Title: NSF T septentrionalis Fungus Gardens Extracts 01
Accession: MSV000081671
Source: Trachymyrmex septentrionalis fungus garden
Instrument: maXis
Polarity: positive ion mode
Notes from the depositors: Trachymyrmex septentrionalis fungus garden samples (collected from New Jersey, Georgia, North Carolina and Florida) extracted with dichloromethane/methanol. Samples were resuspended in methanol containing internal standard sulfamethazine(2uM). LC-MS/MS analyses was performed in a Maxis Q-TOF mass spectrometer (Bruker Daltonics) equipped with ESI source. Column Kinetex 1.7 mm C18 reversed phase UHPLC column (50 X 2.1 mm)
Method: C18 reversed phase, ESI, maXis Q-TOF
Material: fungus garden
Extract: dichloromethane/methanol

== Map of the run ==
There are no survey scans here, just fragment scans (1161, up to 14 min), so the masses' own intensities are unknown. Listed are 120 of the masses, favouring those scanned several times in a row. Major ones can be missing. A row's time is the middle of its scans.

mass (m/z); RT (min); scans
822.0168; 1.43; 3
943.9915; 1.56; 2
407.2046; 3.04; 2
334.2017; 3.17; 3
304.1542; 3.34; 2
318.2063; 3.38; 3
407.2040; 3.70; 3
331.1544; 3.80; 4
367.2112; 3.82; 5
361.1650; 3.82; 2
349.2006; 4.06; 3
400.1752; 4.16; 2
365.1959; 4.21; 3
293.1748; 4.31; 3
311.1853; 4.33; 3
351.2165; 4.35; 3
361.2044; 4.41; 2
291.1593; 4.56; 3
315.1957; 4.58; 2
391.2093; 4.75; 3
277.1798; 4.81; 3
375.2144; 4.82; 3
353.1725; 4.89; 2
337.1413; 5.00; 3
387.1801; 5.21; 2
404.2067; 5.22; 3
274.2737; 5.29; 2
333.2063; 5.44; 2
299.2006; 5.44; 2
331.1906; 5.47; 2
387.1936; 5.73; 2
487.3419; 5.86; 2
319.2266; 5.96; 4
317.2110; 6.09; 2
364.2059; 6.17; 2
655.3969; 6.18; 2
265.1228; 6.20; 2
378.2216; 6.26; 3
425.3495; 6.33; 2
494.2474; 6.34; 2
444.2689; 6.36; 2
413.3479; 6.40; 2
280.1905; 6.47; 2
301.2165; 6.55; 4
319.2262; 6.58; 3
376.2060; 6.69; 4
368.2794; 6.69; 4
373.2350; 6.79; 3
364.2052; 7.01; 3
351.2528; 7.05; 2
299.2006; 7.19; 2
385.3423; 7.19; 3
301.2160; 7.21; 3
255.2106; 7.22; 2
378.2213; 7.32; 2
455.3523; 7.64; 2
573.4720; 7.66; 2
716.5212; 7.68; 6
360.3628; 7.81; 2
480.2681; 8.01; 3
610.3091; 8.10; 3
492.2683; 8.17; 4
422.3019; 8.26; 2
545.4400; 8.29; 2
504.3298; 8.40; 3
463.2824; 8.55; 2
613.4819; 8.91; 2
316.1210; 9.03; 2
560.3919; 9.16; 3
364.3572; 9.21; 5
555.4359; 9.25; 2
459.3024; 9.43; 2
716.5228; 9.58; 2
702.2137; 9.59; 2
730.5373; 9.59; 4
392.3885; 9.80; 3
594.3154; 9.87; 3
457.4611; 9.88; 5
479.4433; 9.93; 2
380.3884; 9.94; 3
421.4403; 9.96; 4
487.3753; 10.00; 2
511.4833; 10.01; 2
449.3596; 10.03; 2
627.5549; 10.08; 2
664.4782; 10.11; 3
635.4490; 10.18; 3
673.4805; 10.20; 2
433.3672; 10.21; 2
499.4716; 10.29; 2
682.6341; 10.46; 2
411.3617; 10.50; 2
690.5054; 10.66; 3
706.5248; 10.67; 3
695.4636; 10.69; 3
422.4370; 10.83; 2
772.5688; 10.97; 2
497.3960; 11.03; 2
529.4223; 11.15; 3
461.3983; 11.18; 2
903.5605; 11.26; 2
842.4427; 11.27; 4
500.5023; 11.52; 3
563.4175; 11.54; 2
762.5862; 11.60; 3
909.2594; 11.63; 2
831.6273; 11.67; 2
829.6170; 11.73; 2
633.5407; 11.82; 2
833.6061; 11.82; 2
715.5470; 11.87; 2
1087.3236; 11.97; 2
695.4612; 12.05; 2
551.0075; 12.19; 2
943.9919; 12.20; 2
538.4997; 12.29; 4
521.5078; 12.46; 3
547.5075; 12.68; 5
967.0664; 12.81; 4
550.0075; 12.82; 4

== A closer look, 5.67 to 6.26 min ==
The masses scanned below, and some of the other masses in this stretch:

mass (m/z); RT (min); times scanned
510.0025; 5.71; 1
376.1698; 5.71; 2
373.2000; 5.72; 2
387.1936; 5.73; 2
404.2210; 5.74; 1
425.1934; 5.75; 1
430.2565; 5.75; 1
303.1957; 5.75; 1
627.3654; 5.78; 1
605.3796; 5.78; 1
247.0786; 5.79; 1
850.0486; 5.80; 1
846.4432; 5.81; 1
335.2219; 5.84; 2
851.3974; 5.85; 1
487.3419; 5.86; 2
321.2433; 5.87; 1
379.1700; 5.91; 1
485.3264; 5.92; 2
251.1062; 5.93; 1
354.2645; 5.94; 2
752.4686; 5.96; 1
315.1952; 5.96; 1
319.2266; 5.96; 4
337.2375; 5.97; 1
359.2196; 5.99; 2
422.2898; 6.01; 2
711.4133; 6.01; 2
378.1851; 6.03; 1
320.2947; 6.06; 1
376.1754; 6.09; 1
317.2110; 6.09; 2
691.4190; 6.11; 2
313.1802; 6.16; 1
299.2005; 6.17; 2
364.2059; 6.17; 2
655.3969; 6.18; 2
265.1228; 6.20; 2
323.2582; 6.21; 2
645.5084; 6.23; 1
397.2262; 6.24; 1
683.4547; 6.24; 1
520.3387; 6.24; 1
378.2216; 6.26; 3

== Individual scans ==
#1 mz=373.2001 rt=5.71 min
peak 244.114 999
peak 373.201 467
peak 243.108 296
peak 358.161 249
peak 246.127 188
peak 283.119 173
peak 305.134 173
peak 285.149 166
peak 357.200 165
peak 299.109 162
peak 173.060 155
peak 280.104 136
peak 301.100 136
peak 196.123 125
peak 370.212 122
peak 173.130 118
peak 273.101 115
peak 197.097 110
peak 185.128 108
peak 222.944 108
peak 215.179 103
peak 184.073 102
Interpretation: Ion formula probably C22H29O5+. Some main peaks are unassigned, so the spectrum may be mixed.

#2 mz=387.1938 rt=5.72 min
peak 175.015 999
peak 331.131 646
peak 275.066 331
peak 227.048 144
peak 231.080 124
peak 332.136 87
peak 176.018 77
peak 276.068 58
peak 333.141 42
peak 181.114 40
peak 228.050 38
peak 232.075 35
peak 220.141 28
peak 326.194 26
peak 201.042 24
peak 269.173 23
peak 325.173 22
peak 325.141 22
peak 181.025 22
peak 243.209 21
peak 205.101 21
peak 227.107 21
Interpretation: Ion formula probably C19H32O6P+.
Possible structures for C19H31O6P [M+H]+ (probability): CC(C)(C)c1ccc(OP2(=O)OCC(CO)(CO)CO2)c(C(C)(C)C)c1 (in silico) (18%); other (82%)
Peaks: 175.015 C6H8O4P+; 227.048 C10H12O4P+; 275.066 C11H16O6P+; 331.131 C15H24O6P+

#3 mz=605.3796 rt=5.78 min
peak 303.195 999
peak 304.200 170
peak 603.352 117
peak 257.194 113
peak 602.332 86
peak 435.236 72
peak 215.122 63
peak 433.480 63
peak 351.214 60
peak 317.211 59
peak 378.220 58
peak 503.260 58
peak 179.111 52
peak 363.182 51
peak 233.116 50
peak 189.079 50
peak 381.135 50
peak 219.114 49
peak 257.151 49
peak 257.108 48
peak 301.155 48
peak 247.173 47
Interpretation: Ion formula probably C33H53N2O8+.
Peaks: 233.116 C14H17O3+; 257.108 C18H13N2+; 257.151 C12H21N2O4+; 301.155 C17H21N2O3+; 303.195 C19H27O3+; 317.211 C20H29O3+; 351.214 C15H31N2O7+; 435.236 C24H35O7+

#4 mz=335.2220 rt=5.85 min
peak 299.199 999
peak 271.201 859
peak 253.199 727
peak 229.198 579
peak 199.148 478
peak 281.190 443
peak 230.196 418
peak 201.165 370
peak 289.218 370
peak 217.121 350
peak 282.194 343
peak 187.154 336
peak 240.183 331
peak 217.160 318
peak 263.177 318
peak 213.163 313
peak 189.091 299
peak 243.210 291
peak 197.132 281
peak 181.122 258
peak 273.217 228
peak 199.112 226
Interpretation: Composition C20H31O4+; not identified further. Some main peaks are unassigned, so the spectrum may be mixed.

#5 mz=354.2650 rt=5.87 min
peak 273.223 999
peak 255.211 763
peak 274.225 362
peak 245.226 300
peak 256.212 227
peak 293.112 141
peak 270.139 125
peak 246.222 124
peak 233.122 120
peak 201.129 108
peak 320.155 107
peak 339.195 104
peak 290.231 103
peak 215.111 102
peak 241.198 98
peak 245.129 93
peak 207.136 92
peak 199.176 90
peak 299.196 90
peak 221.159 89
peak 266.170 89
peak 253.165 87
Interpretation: Ion formula probably C20H36NO4+.

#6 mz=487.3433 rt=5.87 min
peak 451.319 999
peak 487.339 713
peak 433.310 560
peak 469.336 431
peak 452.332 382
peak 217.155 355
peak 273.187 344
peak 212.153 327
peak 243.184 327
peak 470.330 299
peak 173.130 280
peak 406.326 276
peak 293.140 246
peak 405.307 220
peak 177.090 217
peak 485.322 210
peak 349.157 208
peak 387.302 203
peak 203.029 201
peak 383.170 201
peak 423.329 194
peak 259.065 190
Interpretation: Ion formula probably C30H47O5+.

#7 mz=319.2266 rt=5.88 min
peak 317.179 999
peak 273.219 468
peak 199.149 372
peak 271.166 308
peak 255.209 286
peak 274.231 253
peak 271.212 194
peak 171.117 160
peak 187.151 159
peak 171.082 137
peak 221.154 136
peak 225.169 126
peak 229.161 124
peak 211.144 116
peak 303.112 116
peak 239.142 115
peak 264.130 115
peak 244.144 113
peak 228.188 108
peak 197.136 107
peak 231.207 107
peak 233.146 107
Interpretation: Composition C20H31O3+; not identified further. Some main peaks are unassigned, so the spectrum may be mixed.

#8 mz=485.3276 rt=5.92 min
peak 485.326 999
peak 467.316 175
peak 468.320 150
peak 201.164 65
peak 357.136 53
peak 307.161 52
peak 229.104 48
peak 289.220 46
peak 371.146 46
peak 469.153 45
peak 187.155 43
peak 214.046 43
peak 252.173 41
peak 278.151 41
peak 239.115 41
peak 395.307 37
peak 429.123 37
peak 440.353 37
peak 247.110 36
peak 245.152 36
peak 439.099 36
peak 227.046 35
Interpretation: Ion formula probably C30H45O5+. This scan alone may not settle the call.

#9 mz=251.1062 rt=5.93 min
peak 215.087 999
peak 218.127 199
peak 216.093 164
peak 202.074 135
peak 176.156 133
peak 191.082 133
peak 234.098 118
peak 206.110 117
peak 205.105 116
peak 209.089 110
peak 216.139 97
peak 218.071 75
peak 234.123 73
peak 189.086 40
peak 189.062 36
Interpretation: Ion formula probably C17H15O2+. This ion alone may not settle the call.

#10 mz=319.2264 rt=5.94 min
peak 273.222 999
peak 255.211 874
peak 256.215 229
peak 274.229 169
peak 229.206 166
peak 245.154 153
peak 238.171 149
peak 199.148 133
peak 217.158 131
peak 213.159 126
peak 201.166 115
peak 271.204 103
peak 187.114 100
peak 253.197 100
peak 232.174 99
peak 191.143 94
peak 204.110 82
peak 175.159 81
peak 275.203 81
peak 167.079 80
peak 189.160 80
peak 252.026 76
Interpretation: Composition C20H31O3+; not identified further.
Peaks: 191.143 C13H19O+; 199.148 C15H19+; 217.158 C15H21O+; 238.171 C18H22+•; 245.154 C16H21O2+; 255.211 C19H27+; 271.204 C19H27O+; 273.222 C19H29O+; 274.229 C19H30O+•

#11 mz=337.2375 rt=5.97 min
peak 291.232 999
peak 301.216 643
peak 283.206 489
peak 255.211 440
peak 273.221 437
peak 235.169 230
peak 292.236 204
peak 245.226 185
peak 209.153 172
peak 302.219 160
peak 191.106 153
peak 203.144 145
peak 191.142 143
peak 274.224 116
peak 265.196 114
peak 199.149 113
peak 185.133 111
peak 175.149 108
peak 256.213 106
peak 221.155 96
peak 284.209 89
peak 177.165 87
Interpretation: Likely formula C20H32O4 ([M+H]+, ion C20H33O4+).
Peaks: 185.133 C14H17+; 191.106 C12H15O2+; 191.142 C13H19O+; 203.144 C14H19O+; 209.153 C13H21O2+; 235.169 C15H23O2+; 245.226 C18H29+; 255.211 C19H27+; 265.196 C20H25+; 273.221 C19H29O+; 283.206 C20H27O+; 291.232 C19H31O2+; 301.216 C20H29O2+

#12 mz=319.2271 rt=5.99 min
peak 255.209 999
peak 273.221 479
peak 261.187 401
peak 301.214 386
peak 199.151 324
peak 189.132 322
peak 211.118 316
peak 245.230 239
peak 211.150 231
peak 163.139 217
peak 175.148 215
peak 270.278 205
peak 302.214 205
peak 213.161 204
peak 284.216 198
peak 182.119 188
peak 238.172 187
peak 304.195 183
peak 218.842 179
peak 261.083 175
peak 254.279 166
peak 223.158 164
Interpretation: Likely formula C20H30O3 ([M+H]+, ion C20H31O3+). Some main peaks are unassigned, so the spectrum may be mixed.

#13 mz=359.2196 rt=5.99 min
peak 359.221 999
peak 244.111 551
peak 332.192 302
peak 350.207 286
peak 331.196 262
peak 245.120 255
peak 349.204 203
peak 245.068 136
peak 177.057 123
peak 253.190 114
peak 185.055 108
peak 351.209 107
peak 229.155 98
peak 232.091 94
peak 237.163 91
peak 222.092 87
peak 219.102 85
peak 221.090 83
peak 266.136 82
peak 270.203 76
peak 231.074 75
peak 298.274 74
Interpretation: Comes out with scan 11, and together they fit one molecule, C20H32O4, as [M+H]+ there and [M+Na]+ here. The ion is then C20H32NaO4+.

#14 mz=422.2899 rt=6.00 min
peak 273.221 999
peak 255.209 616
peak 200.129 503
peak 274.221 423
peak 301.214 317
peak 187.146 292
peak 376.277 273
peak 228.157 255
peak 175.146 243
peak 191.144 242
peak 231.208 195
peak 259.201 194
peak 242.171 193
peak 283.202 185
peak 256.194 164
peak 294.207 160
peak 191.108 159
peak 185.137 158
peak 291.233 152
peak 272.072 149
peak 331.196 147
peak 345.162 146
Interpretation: Composition C24H40NO5+; not identified further. Some main peaks are unassigned, so the spectrum may be mixed.

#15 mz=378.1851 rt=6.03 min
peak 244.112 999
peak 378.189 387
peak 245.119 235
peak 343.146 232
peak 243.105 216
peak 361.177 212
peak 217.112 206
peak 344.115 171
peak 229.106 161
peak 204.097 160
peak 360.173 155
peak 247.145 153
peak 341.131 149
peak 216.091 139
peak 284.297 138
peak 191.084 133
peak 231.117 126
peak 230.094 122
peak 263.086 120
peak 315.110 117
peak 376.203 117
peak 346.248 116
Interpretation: Ranked ion formulas (unconfirmed): C17H33NO4PS+, score 0.19; C19H28N3O3S+, score 0.19.

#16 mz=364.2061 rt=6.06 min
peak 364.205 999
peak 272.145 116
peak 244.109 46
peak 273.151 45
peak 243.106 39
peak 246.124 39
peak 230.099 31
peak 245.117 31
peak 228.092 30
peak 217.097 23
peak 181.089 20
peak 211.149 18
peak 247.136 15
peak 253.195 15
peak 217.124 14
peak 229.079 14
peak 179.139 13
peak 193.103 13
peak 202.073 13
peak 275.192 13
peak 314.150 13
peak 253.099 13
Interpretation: Ion formula probably C27H26N+. This scan alone may not settle the call.

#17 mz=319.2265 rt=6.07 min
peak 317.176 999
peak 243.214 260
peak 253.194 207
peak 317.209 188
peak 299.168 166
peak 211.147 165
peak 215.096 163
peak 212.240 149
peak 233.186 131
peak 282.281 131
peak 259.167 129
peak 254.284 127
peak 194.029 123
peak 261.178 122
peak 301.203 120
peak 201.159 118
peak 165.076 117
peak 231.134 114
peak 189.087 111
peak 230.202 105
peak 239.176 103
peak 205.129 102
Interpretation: Ion formula probably C20H31O3+. Some main peaks are unassigned, so the spectrum may be mixed.

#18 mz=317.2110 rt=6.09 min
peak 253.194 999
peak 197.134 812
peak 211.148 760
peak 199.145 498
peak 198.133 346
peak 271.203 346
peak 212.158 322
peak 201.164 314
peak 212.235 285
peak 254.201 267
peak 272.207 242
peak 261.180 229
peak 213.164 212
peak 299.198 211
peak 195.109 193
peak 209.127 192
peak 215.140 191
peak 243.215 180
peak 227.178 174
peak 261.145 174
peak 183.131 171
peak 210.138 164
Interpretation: Likely formula C20H28O3 ([M+H]+, ion C20H29O3+).

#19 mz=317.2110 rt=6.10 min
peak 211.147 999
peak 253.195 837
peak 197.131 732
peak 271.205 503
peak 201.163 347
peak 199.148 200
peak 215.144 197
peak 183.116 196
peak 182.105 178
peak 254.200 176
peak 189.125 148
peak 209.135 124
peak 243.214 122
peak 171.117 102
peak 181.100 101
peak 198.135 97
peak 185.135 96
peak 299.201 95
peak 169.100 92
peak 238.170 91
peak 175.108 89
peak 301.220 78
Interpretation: Composition C20H29O3+; not identified further.
Peaks: 171.117 C13H15+; 183.116 C14H15+; 199.148 C15H19+; 201.163 C15H21+; 211.147 C16H19+; 253.195 C19H25+; 271.205 C19H27O+; 299.201 C20H27O2+

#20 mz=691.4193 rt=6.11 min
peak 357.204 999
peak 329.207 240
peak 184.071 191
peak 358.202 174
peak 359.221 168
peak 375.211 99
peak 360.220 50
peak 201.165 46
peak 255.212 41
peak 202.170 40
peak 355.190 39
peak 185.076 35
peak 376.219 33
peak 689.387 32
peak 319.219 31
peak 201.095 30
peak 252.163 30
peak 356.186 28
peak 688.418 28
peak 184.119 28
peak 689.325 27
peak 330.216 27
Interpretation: Ion formula probably C40H60NaO8+. This scan alone may not settle the call.
Peaks: 201.165 C15H21+; 329.207 C19H30NaO3+; 357.204 C20H30NaO4+; 359.221 C22H31O4+; 375.211 C29H27+

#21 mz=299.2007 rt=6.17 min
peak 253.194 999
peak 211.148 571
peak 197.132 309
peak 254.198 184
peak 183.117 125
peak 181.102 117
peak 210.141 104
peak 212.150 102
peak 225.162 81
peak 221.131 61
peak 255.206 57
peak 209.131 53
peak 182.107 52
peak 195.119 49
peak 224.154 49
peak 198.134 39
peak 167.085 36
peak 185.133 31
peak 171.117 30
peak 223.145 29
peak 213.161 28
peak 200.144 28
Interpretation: Appears at about the same time as scan 18, and together they fit one molecule, C20H28O3, as [M+H]+ there and [M+H-H2O]+ here. The ion is then C20H27O2+.
Peaks: 181.102 C14H13+; 183.117 C14H15+; 197.132 C15H17+; 210.141 C16H18+•; 211.148 C16H19+; 253.194 C19H25+

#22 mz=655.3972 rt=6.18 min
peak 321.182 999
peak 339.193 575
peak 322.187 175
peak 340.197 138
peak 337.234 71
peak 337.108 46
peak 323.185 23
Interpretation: Ion formula probably C40H56NaO6+.
Peaks: 321.182 C20H26NaO2+; 337.234 C18H34NaO4+; 339.193 C20H28NaO3+

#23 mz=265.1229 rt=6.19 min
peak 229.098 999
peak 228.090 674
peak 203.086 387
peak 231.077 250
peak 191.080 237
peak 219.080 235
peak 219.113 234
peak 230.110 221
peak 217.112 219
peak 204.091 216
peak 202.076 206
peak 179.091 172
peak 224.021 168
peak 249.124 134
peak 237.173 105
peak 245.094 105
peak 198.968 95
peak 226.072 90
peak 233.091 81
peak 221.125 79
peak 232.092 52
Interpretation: Ion formula probably C18H17O2+. This scan alone may not settle the call. Some main peaks are unassigned, so the spectrum may be mixed.

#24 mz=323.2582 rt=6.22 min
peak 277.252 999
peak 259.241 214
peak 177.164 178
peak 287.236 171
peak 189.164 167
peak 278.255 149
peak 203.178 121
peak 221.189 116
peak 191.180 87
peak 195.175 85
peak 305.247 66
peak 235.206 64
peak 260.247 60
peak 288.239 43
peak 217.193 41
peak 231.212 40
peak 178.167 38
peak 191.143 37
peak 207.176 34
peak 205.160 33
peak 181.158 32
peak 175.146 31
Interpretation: Composition C20H35O3+; not identified further.
Peaks: 177.164 C13H21+; 189.164 C14H21+; 191.180 C14H23+; 195.175 C13H23O+; 221.189 C15H25O+; 235.206 C16H27O+; 259.241 C19H31+; 277.252 C19H33O+; 287.236 C20H31O+; 305.247 C20H33O2+

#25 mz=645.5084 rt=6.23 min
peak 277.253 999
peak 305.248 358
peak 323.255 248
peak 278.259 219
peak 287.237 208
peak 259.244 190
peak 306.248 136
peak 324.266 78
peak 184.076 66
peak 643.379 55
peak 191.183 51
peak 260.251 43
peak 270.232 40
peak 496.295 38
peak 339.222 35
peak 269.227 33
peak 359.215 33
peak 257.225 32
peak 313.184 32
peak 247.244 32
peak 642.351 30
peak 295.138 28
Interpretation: Composition C40H69O6+; not identified further.
Peaks: 277.253 C19H33O+; 287.237 C20H31O+; 305.248 C20H33O2+

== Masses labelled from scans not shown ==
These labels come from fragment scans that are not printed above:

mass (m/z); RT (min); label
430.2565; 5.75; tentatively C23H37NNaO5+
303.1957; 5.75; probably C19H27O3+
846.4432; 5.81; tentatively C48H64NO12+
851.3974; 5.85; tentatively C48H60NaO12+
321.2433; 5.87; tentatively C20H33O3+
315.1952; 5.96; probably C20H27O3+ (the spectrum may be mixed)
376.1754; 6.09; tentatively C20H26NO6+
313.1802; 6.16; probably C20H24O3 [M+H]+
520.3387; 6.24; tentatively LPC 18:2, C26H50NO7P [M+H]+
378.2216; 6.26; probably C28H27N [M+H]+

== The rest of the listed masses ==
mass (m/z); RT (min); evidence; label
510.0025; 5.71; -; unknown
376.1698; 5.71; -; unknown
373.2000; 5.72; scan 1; tentatively C22H29O5+ (the spectrum may be mixed)
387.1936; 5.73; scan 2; tentatively C19H32O6P+
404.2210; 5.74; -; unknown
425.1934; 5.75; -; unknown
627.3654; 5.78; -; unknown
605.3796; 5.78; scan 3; tentatively C33H53N2O8+
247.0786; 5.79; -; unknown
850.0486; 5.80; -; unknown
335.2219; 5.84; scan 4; probably C20H31O4+ (the spectrum may be mixed)
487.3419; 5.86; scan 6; tentatively C30H47O5+
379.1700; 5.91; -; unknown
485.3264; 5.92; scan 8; tentatively C30H45O5+
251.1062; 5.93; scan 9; tentatively C17H15O2+
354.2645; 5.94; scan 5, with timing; probably [M+NH4]+ of the molecule that gives 337.2375 (C20H32O4)
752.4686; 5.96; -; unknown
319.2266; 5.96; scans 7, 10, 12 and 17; probably C20H30O3 [M+H]+ (the spectrum may be mixed)
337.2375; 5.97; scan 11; probably C20H32O4 [M+H]+
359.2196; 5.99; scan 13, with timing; probably [M+Na]+ of the molecule that gives 337.2375 (C20H32O4)
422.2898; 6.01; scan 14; probably C24H40NO5+ (the spectrum may be mixed)
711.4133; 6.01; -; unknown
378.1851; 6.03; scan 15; unknown
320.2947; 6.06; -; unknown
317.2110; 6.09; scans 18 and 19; probably C20H28O3 [M+H]+
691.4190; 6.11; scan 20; tentatively C40H60NaO8+
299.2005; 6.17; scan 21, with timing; probably [M+H-H2O]+ of the molecule that gives 317.2110 (C20H28O3)
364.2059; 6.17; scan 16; tentatively C27H26N+
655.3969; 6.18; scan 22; tentatively C40H56NaO6+
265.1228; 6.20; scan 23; tentatively C18H17O2+ (the spectrum may be mixed)
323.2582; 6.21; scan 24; C20H35O3+
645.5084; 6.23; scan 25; C40H69O6+
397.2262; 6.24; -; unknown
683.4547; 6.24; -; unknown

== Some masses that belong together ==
- At 5.97 min, 3 masses probably come from one molecule, C20H32O4: 337.2375 [M+H]+, 359.2196 [M+Na]+ and 354.2645 [M+NH4]+.
- At 6.09 min, 2 masses probably come from one molecule, C20H28O3: 317.2110 [M+H]+ and 299.2005 [M+H-H2O]+.